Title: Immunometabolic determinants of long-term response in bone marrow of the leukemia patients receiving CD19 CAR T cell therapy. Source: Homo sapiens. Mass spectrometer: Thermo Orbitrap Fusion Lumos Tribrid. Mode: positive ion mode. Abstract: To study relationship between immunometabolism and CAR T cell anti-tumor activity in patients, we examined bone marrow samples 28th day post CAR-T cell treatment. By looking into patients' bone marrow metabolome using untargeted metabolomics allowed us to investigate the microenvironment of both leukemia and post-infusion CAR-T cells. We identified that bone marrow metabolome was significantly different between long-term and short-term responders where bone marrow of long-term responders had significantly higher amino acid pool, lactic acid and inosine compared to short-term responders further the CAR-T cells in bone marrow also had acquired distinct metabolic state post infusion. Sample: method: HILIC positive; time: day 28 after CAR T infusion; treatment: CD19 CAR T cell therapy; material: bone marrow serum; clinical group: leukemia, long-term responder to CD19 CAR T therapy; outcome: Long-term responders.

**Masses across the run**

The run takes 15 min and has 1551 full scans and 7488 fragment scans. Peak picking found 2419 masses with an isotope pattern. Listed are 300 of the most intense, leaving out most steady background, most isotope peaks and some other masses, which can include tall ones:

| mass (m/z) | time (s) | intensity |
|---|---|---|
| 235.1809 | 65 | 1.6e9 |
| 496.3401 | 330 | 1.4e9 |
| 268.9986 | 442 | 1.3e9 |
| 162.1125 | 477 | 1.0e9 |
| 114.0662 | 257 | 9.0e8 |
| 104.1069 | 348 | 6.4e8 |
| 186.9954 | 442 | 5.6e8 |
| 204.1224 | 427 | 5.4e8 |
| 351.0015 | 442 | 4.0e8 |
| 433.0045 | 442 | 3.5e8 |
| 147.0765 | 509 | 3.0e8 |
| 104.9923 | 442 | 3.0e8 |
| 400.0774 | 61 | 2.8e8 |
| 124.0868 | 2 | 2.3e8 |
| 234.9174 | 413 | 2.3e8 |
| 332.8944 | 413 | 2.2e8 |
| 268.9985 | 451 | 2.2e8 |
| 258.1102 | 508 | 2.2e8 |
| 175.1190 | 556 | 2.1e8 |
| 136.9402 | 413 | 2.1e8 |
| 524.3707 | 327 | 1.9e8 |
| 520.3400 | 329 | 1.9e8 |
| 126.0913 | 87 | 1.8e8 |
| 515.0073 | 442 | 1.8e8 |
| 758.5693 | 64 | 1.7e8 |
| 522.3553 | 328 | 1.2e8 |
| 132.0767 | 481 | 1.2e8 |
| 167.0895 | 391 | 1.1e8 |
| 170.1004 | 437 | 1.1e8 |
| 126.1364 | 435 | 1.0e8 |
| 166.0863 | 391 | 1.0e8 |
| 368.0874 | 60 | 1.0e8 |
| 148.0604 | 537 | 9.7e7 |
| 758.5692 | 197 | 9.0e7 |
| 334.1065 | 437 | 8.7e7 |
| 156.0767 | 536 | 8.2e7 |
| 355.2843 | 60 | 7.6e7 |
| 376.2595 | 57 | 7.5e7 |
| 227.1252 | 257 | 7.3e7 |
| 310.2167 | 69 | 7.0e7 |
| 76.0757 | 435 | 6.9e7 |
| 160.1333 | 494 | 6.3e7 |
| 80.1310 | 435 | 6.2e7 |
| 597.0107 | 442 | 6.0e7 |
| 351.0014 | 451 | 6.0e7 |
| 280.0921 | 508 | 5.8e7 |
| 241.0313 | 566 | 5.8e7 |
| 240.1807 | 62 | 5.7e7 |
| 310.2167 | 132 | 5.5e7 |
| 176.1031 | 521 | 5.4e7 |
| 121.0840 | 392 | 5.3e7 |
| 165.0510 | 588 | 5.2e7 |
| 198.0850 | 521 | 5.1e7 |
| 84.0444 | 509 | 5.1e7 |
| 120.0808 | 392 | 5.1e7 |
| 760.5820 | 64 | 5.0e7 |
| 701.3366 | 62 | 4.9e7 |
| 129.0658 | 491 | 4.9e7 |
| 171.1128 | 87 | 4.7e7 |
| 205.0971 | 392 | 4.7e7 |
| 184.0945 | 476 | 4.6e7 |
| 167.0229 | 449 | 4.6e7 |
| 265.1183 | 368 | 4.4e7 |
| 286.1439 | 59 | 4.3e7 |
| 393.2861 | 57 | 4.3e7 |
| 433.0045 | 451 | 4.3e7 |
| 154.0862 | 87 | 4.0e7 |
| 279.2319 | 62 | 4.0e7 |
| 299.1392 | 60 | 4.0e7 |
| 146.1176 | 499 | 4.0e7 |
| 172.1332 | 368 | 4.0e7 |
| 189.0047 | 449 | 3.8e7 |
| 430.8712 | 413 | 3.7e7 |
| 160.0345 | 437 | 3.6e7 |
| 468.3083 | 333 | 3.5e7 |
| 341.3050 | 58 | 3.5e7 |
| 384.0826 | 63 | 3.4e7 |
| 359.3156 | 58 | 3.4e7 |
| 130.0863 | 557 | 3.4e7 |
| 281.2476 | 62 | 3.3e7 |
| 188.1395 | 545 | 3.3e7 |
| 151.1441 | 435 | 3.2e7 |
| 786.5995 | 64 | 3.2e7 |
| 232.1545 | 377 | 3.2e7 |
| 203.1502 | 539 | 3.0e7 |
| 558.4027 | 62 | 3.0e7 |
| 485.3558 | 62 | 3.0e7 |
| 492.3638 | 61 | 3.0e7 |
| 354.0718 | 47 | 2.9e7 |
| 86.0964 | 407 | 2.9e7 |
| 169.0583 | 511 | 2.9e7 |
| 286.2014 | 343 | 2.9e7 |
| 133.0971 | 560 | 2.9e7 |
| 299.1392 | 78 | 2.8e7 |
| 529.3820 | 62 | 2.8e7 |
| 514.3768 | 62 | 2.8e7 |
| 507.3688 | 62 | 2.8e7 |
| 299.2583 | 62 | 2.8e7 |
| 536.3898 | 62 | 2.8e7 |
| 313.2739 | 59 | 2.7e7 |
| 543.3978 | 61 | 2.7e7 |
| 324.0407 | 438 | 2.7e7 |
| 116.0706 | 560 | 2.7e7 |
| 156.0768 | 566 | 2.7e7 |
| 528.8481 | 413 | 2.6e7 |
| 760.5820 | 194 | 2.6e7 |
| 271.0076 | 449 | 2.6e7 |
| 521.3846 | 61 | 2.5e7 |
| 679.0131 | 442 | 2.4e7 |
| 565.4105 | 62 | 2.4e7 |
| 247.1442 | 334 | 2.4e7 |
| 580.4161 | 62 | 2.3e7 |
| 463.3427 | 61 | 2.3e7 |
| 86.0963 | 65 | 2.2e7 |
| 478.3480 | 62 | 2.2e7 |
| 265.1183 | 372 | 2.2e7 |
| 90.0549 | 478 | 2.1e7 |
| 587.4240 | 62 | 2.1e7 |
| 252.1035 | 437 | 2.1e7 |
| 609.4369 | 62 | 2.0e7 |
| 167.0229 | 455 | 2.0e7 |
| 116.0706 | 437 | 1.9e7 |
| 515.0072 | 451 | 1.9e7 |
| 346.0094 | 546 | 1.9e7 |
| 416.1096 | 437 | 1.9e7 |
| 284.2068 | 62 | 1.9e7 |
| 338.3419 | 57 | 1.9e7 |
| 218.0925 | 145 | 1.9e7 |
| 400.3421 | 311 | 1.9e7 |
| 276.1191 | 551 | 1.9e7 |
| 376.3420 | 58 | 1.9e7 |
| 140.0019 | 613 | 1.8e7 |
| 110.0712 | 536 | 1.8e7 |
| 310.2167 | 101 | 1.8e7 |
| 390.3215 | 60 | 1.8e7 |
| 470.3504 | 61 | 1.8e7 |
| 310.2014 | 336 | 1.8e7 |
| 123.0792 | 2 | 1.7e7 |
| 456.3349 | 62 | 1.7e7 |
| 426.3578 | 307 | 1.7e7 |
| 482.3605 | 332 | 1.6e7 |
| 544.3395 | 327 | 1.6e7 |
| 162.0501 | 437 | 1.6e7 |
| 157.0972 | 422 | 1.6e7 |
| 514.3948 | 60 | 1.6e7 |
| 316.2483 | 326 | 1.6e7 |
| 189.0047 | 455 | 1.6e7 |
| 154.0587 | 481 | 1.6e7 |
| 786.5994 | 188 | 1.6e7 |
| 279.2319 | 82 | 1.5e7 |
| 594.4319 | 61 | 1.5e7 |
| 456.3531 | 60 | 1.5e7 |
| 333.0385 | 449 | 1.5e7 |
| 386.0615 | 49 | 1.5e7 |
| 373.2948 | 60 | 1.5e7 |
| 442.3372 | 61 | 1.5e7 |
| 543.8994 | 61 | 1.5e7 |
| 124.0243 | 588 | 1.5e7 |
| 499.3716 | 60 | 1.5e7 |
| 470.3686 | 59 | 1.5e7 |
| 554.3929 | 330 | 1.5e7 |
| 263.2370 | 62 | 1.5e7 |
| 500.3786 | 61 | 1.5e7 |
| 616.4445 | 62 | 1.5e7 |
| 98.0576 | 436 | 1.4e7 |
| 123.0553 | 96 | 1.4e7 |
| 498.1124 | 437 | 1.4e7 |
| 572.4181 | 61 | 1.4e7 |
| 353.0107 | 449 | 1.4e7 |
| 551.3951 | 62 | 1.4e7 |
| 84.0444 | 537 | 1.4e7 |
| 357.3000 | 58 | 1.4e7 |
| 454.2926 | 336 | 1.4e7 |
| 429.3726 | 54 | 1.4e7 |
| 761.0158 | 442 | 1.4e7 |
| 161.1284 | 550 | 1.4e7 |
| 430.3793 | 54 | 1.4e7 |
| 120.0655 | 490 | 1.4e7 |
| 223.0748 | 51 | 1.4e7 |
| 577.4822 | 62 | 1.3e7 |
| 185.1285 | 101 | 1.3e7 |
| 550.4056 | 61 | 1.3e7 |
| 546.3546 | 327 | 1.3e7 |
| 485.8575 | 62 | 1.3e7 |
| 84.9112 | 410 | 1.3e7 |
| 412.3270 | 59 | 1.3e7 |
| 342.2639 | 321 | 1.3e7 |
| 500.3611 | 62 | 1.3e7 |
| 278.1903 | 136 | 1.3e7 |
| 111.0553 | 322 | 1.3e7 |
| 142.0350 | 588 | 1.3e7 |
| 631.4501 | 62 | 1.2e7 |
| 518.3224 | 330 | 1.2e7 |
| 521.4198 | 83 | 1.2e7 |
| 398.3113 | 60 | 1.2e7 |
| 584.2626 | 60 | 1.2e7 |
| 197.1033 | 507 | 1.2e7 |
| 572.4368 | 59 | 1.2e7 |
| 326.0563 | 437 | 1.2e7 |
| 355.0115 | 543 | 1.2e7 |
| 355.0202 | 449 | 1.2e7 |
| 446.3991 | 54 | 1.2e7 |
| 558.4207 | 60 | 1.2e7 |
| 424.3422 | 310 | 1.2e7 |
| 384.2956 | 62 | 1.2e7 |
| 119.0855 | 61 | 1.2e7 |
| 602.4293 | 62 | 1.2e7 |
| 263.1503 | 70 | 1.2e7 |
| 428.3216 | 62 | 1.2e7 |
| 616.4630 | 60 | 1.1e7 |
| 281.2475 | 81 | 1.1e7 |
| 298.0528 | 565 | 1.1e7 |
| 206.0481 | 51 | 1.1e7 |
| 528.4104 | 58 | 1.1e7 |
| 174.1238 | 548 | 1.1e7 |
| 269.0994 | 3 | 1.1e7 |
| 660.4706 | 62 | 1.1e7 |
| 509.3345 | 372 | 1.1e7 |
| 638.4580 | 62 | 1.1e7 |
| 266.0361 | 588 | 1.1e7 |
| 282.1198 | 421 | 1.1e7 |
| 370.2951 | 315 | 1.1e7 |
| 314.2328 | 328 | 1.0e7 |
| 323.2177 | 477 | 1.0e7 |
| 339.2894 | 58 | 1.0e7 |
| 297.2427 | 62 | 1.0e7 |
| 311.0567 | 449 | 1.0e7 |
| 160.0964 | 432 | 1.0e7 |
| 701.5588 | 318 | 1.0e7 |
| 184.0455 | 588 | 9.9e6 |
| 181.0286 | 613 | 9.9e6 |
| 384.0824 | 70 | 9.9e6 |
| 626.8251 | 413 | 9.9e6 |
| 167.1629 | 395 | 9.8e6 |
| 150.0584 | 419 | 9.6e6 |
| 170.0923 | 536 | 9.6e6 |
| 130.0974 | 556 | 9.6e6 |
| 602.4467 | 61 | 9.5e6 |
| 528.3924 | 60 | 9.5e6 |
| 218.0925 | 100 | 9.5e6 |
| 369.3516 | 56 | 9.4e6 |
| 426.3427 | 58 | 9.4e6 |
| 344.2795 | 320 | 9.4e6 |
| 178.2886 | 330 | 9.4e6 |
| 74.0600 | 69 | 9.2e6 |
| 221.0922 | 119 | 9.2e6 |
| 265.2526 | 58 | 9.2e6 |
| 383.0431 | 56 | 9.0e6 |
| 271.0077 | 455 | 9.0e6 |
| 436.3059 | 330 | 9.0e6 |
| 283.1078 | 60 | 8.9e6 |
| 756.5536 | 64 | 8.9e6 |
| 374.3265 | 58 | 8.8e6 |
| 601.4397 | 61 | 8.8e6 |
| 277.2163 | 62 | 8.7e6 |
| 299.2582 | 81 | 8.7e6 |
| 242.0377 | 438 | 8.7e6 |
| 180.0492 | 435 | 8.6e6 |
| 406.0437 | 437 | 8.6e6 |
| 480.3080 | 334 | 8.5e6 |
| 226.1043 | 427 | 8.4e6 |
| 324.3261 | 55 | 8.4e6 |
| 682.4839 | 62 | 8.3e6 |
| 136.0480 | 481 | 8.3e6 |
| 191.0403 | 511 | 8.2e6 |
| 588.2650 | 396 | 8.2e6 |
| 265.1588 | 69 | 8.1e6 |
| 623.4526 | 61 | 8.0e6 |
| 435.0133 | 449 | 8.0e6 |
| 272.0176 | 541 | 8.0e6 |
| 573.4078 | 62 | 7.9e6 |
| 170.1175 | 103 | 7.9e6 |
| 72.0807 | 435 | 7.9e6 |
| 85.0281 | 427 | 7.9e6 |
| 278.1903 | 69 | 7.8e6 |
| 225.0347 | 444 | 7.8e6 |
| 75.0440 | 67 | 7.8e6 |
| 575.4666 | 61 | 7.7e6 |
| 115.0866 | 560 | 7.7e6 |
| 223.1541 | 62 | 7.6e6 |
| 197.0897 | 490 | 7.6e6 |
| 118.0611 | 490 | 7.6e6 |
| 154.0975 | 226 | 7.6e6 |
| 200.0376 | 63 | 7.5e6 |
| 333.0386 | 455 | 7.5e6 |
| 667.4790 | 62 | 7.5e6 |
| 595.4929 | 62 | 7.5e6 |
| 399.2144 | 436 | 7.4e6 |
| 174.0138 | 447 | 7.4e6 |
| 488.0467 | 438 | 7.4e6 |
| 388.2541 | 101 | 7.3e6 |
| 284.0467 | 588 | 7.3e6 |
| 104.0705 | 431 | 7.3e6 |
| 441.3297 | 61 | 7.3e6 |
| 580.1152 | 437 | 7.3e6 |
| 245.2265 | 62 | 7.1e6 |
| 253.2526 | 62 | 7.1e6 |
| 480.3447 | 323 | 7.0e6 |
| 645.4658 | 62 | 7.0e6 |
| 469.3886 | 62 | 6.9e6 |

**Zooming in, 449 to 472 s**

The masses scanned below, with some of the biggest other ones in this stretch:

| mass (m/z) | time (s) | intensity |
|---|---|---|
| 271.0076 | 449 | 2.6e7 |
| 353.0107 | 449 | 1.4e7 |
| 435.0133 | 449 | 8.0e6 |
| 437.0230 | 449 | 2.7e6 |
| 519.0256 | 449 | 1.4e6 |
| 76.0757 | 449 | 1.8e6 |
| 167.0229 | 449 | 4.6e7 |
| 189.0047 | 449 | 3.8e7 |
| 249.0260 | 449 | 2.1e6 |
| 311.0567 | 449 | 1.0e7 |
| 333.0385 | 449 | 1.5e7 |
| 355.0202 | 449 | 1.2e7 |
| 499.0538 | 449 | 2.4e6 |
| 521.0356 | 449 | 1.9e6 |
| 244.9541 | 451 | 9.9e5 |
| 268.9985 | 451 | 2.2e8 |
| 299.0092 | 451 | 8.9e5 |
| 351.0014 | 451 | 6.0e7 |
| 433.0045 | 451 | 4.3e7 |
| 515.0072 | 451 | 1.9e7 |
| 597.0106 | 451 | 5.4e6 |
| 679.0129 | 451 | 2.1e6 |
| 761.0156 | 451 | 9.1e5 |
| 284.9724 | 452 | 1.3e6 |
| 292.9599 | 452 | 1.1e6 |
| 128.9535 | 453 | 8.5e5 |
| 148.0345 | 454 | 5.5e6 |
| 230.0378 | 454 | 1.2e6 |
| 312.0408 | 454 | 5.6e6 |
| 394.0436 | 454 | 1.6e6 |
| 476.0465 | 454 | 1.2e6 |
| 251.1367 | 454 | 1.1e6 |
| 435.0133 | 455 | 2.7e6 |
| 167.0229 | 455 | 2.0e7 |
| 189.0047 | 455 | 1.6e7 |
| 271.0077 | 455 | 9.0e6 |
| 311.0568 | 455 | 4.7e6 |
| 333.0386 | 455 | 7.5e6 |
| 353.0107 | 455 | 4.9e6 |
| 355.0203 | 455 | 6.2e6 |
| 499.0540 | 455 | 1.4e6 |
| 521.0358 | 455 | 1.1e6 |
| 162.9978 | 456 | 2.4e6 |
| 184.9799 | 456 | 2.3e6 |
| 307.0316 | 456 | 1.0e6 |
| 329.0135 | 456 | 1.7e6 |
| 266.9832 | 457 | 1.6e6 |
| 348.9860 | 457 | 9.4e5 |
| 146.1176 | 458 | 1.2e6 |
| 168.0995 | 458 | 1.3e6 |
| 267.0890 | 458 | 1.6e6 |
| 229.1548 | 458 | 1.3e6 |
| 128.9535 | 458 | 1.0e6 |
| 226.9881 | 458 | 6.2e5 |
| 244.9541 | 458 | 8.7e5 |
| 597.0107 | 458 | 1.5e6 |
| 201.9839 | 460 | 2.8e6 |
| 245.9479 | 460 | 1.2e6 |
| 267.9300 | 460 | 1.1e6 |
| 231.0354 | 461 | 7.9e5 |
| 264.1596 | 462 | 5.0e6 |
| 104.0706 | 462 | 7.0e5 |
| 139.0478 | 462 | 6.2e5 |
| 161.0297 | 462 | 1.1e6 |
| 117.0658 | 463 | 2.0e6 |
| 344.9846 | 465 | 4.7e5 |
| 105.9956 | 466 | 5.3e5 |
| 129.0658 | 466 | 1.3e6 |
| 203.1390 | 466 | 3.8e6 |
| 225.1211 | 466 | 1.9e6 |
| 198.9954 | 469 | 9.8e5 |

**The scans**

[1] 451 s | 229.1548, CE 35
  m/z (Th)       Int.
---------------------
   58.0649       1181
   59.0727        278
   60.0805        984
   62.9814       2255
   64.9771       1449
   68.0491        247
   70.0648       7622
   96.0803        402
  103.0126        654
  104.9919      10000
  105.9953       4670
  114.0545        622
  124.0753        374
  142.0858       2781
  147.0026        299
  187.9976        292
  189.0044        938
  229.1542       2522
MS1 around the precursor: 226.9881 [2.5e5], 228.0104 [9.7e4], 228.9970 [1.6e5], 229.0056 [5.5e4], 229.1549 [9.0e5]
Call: Composition C11H21N2O3+; not identified further. A better scan would help confirm this. Much of the strong signal is not assigned to this ion.

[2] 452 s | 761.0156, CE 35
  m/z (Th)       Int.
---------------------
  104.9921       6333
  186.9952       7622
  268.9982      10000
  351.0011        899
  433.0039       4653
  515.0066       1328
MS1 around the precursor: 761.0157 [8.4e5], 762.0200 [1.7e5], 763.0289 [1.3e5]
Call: Likely salt cluster ion: C18H27O18Na10+. (p = 0.63)

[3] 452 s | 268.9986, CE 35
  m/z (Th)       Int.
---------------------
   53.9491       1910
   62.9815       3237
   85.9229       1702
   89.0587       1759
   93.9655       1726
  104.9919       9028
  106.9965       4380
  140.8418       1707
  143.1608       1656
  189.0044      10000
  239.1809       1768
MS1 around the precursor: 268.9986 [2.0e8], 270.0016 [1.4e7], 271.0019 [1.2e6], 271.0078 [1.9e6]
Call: Likely salt cluster ion: C6H9O6Na4+. A better scan would help confirm this. (p = 0.95)

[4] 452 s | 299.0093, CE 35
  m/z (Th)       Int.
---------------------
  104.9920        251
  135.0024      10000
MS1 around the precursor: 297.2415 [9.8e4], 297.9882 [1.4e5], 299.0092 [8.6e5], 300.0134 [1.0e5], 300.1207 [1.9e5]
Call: Candidate ion formulas, none certain: C7H12N2O7PS+, score 0.41. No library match.

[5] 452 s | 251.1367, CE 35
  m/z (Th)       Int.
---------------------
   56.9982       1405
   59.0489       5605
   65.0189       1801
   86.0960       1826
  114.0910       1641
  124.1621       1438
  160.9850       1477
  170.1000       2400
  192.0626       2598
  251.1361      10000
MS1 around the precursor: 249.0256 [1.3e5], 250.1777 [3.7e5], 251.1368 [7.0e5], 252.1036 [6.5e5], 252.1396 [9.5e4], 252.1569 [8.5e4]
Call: Composition C11H20N2NaO3+; not identified further. Another ion of the same compound would help confirm this. (p = 0.98).
Peaks: 59.0489 C3H7O+; 86.0960 C5H12N+; 114.0910 C6H12NO+; 192.0626 C8H11NNaO3+ loss of C3H9N; 251.1361 precursor

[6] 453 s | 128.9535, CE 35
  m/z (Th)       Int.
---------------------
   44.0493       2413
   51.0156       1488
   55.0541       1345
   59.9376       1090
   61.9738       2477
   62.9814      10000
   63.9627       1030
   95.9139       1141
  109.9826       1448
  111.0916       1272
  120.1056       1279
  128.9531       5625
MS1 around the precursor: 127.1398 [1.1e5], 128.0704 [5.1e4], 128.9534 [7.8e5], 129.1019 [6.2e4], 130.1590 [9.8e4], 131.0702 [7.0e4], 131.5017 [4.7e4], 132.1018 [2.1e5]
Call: Formula: undetermined. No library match.

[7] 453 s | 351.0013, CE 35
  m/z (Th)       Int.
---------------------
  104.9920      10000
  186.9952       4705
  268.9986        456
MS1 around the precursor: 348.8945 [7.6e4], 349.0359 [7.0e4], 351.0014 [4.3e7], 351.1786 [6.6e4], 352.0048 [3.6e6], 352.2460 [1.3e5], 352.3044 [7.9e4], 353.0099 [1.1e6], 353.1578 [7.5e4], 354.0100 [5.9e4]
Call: Likely salt cluster ion: C8H12O8Na5+. (p = 0.97)

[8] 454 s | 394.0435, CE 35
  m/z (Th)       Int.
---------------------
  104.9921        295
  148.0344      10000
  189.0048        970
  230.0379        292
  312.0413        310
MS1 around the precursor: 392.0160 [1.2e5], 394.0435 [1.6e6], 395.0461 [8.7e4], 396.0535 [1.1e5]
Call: Formula: undetermined. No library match.

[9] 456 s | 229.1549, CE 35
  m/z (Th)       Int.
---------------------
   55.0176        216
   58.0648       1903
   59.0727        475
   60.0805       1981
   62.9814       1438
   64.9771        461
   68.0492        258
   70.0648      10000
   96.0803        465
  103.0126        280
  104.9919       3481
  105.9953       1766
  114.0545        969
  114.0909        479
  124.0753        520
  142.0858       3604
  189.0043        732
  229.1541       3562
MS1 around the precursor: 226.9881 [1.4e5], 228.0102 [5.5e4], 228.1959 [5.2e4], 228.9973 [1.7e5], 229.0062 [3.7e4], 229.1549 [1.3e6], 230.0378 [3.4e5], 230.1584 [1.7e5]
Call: Composition C11H21N2O3+; not identified further. (p = 1.00).
Peaks: 58.0648 C3H8N+; 60.0805 C3H10N+; 70.0648 C4H8N+; 96.0803 C6H10N+; 114.0545 C5H8NO2+; 114.0909 C6H12NO+; 124.0753 C7H10NO+; 142.0858 C7H12NO2+ loss of C4H9NO; 229.1541 precursor

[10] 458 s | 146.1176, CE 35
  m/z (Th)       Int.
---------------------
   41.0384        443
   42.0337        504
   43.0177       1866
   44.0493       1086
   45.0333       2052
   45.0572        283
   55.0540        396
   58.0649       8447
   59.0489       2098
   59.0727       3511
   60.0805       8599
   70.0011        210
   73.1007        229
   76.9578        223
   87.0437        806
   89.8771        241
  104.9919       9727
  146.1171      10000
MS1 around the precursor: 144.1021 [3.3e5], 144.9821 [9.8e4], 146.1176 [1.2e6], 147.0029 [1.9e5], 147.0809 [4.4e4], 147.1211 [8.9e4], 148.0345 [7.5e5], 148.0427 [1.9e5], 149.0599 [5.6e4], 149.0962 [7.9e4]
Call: Composition C7H16NO2+; not identified further. (p = 1.00).
Peaks: 41.0384 C3H5+; 42.0337 C2H4N+; 43.0177 C2H3O+; 44.0493 C2H6N+; 45.0333 C2H5O+; 55.0540 C4H7+ loss of C3H9NO2; 58.0649 C3H8N+ loss of C4H8O2; 59.0489 C3H7O+ loss of C4H9NO; 60.0805 C3H10N+ loss of C4H6O2; 87.0437 C4H7O2+ loss of C3H9N; 146.1171 precursor
Candidates, with the chance of each: 2-carboxypropyl(trimethyl)azanium, CC(C[N+](C)(C)C)C(=O)O as [M]+: 7%; 2-carboxypropan-2-yl(trimethyl)azanium, CC(C)(C(=O)O)[N+](C)(C)C as [M]+: 7%; 1-acetyloxyethyl(trimethyl)azanium, CC(=O)OC(C)[N+](C)(C)C as [M]+: 4%; 1-carboxypropyl(trimethyl)azanium, CCC(C(=O)[O-])[N+](C)(C)C as [M+H]+ (in silico): 3%; other: 79%

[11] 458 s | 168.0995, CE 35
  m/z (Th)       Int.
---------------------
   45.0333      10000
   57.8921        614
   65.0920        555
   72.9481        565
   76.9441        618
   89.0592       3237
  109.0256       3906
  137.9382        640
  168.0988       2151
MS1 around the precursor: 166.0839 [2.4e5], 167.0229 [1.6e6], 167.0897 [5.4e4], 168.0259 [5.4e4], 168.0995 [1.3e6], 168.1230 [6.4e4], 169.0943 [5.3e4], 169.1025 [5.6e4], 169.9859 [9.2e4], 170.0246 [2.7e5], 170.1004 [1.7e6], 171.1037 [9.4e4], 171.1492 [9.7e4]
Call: Composition C7H15NNaO2+; not identified further. Another ion of the same compound would help confirm this. (p = 0.98).
Peaks: 45.0333 C2H5O+; 109.0256 C4H6NaO2+ loss of C3H9N; 168.0988 precursor

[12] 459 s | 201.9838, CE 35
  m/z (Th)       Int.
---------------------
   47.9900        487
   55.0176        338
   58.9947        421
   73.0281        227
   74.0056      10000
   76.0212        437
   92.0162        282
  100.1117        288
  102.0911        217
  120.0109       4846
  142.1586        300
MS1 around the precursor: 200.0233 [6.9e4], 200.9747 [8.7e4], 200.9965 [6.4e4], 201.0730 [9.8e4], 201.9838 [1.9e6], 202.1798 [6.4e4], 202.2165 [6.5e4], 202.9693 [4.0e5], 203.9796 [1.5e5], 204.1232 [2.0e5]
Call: Formula C3H7NO5S2, ion [M+H]+. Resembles Cysteine-S-sulfate (NC(CSS(=O)(=O)O)C(=O)O) but not peak for peak; possibly an isomer.
Peaks: 55.0176 C3H3O+; 73.0281 C3H5O2+; 74.0056 C2H4NS+; 92.0162 C2H6NOS+; 120.0109 C3H6NO2S+ loss of H2O3S

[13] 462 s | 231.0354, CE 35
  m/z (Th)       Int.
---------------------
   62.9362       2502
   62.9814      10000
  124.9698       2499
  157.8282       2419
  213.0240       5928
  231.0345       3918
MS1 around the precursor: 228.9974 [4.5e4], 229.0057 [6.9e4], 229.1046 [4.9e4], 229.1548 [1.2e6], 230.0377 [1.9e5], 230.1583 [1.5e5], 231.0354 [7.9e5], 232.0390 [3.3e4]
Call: Likely inorganic or metal-containing ion. (p = 0.65)

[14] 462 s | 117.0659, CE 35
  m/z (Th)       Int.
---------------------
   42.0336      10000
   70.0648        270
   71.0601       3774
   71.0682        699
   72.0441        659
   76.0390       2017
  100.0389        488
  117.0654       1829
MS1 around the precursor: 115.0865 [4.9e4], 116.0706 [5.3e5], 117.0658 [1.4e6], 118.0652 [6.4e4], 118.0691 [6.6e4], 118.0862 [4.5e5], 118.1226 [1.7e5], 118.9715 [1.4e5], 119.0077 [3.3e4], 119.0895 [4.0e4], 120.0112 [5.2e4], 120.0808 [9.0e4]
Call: C4H9N2O2+; most likely C4H8N2O2 as [M+H]+. No structure assigned. (p = 0.99).
Peaks: 42.0336 C2H4N+ loss of C2H5NO2; 71.0601 C3H7N2+ loss of CH2O2; 72.0441 C3H6NO+ loss of CH3NO; 76.0390 C2H6NO2+ loss of C2H3N; 100.0389 C4H6NO2+ loss of NH3; 117.0654 precursor
Candidates for C4H8N2O2 [M+H]+, with the chance of each: 2-(1-aminoethylideneamino)acetic acid, CC(N)=NCC(=O)O: 47%; other: 53%

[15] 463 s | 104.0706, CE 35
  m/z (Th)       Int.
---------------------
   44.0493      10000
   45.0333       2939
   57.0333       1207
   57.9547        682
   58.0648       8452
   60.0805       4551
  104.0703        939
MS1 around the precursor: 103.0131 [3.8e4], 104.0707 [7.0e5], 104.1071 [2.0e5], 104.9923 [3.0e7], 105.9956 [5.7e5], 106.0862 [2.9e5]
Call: C4H10NO2+; most likely C4H9NO2 as [M+H]+. No structure assigned. (p = 0.95).
Peaks: 44.0493 C2H6N+ loss of C2H4O2; 45.0333 C2H5O+ loss of C2H5NO; 57.0333 C3H5O+ loss of CH5NO; 58.0648 C3H8N+ loss of CH2O2; 60.0805 C3H10N+ loss of CO2; 104.0703 precursor
Candidates, with the chance of each: 3-aminoisobutanoic acid, CC(CN)C(=O)O as [M+H]+: 10%; carboxy(trimethyl)azanium, C[N+](C)(C)C(=O)O as [M]+: 6%; gamma-Aminobutyric acid, NCCCC(=O)O as [M+H]+: 4%; other: 80%

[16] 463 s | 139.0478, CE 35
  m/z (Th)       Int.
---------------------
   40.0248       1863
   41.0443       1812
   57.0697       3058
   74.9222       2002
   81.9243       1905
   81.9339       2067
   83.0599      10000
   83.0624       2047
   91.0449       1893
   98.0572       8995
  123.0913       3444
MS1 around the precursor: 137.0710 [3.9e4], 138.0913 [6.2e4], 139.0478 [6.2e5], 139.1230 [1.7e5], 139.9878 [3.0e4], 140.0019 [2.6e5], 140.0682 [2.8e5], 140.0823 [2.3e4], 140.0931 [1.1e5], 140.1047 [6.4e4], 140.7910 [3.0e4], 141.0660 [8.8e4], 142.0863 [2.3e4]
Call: Appears at about the same time as scan 14, and together they fit one molecule, C4H8N2O2, as [M+H]+ there and [M+Na]+ here. The ion is then C4H8N2NaO2+.

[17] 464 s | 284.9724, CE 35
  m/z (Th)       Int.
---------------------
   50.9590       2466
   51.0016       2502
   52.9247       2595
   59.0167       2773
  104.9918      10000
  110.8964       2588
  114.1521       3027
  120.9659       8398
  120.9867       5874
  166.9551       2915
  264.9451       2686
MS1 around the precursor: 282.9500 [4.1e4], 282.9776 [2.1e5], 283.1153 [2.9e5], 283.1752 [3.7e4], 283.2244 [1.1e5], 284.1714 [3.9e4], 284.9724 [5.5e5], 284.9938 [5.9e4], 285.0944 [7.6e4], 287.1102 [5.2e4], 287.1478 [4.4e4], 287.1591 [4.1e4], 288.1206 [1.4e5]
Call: Likely inorganic or metal-containing ion. (p = 0.65)

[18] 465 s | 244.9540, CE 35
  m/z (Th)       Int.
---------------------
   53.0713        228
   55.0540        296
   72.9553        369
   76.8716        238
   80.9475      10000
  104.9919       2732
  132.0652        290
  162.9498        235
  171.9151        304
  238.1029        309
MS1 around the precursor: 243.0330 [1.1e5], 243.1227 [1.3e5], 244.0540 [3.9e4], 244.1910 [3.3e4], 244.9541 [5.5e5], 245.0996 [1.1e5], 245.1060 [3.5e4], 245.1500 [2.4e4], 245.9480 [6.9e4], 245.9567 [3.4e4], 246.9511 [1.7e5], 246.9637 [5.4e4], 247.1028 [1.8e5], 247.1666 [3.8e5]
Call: Likely salt cluster ion: C4H6O4ClNa4+. (p = 0.97)

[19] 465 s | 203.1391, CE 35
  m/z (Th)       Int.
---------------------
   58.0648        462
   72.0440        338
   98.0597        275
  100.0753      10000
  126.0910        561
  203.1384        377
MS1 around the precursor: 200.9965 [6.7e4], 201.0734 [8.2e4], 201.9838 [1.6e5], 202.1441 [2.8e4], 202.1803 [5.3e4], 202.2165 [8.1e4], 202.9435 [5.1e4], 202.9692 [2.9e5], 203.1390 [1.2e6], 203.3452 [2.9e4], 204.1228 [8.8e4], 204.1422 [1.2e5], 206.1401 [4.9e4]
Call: C9H19N2O3+; most likely C9H18N2O3 as [M+H]+. No structure assigned. (p = 0.98).
Peaks: 58.0648 C3H8N+; 100.0753 C5H10NO+; 126.0910 C7H12NO+ loss of C2H7NO2; 203.1384 precursor
Candidates for C9H18N2O3 [M+H]+, with the chance of each: N-Acetylisoputreanine, CC(=O)NCCCNCCCC(=O)O: 56%; other: 44%

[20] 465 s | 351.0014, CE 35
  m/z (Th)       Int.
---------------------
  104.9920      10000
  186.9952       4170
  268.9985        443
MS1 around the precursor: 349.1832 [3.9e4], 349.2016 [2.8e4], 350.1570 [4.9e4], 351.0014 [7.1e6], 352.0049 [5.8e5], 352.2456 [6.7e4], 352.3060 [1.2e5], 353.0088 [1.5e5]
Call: Likely salt cluster ion: C8H12O8Na5+. (p = 0.97)

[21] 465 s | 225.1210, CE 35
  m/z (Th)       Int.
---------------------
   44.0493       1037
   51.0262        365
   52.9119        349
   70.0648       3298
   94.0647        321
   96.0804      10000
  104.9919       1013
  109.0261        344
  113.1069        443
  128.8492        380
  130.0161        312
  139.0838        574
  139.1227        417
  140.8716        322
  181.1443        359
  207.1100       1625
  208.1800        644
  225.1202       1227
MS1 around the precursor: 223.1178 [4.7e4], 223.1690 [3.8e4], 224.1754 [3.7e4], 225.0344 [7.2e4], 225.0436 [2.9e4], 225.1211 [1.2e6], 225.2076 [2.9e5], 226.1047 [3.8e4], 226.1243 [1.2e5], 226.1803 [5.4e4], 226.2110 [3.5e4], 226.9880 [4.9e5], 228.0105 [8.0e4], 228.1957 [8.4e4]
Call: Comes out with scan 19, and the two masses fit one molecule, C9H18N2O3, as [M+H]+ there and [M+Na]+ here. Tentatively N-Acetylisoputreanine, CC(=O)NCCCNCCCC(=O)O (C9H18N2O3, [M+Na]+). (p = 0.62). Class: Carboxylic acids and derivatives. Another ion of the same compound would help confirm this.
Peaks: 44.0493 C2H6N+; 70.0648 C4H8N+; 96.0804 C6H10N+; 113.1069 C6H13N2+; 139.0838 C5H12N2NaO+ loss of C4H6O2; 139.1227 C8H15N2+ loss of CH3NaO3; 207.1100 C9H16N2NaO2+ loss of H2O; 225.1202 precursor

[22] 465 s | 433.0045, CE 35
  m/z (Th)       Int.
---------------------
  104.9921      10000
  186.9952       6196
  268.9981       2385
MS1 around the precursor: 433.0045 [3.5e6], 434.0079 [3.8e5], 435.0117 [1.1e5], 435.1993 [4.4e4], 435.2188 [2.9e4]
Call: Likely salt cluster ion: C10H15O10Na6+. (p = 0.87)

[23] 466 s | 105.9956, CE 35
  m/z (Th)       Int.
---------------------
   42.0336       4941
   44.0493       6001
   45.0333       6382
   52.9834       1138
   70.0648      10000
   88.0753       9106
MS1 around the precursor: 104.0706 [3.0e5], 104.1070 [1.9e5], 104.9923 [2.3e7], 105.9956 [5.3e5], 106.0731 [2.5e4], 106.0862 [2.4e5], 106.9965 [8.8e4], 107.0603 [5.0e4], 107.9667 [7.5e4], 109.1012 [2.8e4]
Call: Low-mass fragments fit 42.0336 C2H4N+. Formula: undetermined. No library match.

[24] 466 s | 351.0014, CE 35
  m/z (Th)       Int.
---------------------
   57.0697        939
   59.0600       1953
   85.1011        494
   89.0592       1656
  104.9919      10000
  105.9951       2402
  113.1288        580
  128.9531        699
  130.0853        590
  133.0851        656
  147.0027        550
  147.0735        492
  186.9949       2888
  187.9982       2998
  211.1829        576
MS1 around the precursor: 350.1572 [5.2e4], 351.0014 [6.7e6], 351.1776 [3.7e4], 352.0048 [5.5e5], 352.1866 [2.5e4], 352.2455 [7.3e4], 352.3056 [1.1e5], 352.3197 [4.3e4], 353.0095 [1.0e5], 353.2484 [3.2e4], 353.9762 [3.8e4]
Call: Likely salt cluster ion: C8H12O8Na5+. (p = 0.84)

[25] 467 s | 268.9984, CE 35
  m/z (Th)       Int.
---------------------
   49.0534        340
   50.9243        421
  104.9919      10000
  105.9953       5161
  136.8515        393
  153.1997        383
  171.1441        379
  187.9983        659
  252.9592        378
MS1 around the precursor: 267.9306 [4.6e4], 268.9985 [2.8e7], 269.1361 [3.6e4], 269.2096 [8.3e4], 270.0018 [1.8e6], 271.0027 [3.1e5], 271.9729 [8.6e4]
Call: Likely salt cluster ion: C6H9O6Na4+. (p = 0.97)

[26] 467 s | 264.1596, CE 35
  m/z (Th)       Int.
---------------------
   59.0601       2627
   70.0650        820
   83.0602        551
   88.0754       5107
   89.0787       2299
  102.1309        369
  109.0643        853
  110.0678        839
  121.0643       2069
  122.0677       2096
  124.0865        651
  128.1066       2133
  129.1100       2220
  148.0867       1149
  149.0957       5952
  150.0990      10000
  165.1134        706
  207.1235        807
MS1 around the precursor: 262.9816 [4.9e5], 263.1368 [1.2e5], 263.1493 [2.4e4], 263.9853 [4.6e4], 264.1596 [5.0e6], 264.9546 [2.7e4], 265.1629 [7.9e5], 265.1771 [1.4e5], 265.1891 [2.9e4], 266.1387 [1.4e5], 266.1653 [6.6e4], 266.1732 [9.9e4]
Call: C15H22NO3+; most likely C15H21NO3 as [M+H]+. No structure assigned. Much of the strong signal is not assigned to this ion.

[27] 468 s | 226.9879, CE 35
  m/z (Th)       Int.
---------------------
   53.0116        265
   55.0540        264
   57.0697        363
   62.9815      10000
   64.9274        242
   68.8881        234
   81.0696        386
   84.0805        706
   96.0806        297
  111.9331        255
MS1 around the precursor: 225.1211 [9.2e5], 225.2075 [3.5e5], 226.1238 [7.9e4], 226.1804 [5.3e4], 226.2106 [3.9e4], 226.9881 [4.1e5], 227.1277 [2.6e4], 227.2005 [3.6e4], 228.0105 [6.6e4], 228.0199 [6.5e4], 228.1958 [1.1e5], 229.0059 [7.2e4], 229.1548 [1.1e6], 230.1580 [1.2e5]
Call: Likely inorganic or metal-containing ion. (p = 0.80)

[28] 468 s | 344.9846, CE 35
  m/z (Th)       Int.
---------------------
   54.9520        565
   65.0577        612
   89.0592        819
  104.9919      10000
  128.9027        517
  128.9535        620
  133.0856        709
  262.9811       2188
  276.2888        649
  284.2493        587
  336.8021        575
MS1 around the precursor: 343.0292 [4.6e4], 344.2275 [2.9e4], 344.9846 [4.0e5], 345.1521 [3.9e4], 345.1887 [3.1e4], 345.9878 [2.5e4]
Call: Low-mass fragments fit 133.0856 C6H13O3+, 89.0592 C4H9O2+. Formula: undetermined. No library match.

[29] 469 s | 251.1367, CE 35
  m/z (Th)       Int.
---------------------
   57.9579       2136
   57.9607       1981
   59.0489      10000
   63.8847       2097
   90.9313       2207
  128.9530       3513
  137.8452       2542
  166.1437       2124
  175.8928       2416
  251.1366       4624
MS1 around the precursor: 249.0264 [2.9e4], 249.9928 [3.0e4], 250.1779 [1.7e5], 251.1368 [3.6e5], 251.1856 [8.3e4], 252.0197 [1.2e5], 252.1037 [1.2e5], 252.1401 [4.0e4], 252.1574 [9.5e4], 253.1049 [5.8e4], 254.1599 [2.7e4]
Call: Composition C11H20N2NaO3+; not identified further. Another ion of the same compound would help confirm this. Much of the strong signal is not assigned to this ion.

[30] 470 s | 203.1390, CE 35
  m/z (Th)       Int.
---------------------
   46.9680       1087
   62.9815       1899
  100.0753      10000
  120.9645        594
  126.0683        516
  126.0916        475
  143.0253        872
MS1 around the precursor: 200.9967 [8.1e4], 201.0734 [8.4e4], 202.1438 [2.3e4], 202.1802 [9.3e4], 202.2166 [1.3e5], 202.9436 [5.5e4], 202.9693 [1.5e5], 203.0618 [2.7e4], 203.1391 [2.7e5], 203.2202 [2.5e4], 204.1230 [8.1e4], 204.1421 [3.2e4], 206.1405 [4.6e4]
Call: Elutes with scan 21, and together they fit one molecule, C9H18N2O3, as [M+Na]+ there and [M+H]+ here. Tentatively N-Acetylisoputreanine, CC(=O)NCCCNCCCC(=O)O (C9H18N2O3, [M+H]+). A better scan would help confirm this. (p = 0.62).
Peaks: 100.0753 C5H10NO+; 126.0916 C7H12NO+ loss of C2H7NO2
Candidates for C9H18N2O3 [M+H]+, with the chance of each: N-Acetylisoputreanine, CC(=O)NCCCNCCCC(=O)O: 62%; other: 38%

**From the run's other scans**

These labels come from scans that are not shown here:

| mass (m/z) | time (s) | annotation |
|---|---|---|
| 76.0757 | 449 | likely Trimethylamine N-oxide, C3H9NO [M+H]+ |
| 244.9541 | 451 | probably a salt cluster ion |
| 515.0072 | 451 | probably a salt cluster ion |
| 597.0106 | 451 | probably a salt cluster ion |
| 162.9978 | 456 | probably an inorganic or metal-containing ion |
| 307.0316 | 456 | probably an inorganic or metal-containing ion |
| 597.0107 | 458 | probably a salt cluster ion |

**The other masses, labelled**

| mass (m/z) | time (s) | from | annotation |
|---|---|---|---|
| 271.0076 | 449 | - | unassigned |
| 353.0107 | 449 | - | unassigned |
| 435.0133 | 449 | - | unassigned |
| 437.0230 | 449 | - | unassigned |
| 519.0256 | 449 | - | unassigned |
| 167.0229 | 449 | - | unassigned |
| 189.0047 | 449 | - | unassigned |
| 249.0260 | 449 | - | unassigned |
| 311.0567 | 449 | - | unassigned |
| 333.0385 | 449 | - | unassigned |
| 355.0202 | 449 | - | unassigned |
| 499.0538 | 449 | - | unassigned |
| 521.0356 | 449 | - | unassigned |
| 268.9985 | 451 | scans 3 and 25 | probably a salt cluster ion |
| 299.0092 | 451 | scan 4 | unassigned |
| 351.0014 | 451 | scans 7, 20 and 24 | probably a salt cluster ion |
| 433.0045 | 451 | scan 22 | probably a salt cluster ion |
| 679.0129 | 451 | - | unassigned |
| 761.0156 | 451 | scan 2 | probably a salt cluster ion |
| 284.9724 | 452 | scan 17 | probably an inorganic or metal-containing ion |
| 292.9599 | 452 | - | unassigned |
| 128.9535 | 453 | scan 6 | unassigned |
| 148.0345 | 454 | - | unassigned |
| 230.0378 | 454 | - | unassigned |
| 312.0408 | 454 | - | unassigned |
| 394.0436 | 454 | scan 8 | unassigned |
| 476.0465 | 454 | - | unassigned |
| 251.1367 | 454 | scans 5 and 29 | probably C11H20N2NaO3+ |
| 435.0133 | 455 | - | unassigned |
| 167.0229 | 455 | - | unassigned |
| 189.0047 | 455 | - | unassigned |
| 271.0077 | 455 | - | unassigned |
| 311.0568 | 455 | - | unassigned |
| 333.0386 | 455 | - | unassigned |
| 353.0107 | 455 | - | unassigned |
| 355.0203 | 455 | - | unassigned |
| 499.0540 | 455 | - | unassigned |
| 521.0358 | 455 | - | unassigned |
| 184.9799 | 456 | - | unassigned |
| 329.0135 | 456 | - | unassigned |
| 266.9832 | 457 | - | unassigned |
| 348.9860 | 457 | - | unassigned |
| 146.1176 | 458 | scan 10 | C7H16NO2+ |
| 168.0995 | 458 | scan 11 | probably C7H15NNaO2+ |
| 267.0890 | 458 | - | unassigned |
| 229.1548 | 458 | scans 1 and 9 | probably C11H21N2O3+ (the spectrum may be mixed) |
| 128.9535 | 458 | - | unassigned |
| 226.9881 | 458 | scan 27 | probably an inorganic or metal-containing ion |
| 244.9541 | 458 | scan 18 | probably a salt cluster ion |
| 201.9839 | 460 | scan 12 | tentatively Cysteine-S-sulfate or an isomer, C3H7NO5S2 [M+H]+ |
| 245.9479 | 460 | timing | probably [M+2Na-H]+ of the molecule that gives 201.9839 (tentatively Cysteine-S-sulfate or an isomer) |
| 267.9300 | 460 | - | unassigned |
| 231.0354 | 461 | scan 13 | probably an inorganic or metal-containing ion |
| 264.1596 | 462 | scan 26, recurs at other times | probably C15H21NO3 [M+H]+ (the spectrum may be mixed) (perhaps background, or a peak's tail) |
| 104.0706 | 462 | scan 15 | probably C4H9NO2 [M+H]+ |
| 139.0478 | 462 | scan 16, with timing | probably [M+Na]+ of the molecule that gives 117.0658 (C4H8N2O2) |
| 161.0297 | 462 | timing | probably [M+2Na-H]+ of the molecule that gives 117.0658 (C4H8N2O2) |
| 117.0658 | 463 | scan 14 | probably C4H8N2O2 [M+H]+ |
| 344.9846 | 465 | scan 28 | unassigned |
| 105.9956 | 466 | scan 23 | unassigned |
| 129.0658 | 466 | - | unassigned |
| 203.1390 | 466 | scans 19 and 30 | tentatively N-Acetylisoputreanine, C9H18N2O3 [M+H]+ |
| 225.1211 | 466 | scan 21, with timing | probably [M+Na]+ of the molecule that gives 203.1390 (tentatively N-Acetylisoputreanine) |
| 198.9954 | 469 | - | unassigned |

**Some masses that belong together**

- At 460 s, 2 masses probably come from one molecule, tentatively Cysteine-S-sulfate or an isomer (C3H7NO5S2): 201.9839 [M+H]+ and 245.9479 [M+2Na-H]+.
- At 463 s, 3 masses probably come from one molecule, C4H8N2O2: 117.0658 [M+H]+, 139.0478 [M+Na]+ and 161.0297 [M+2Na-H]+.
- At 466 s, 2 masses probably come from one molecule, tentatively N-Acetylisoputreanine (C9H18N2O3): 203.1390 [M+H]+ and 225.1211 [M+Na]+.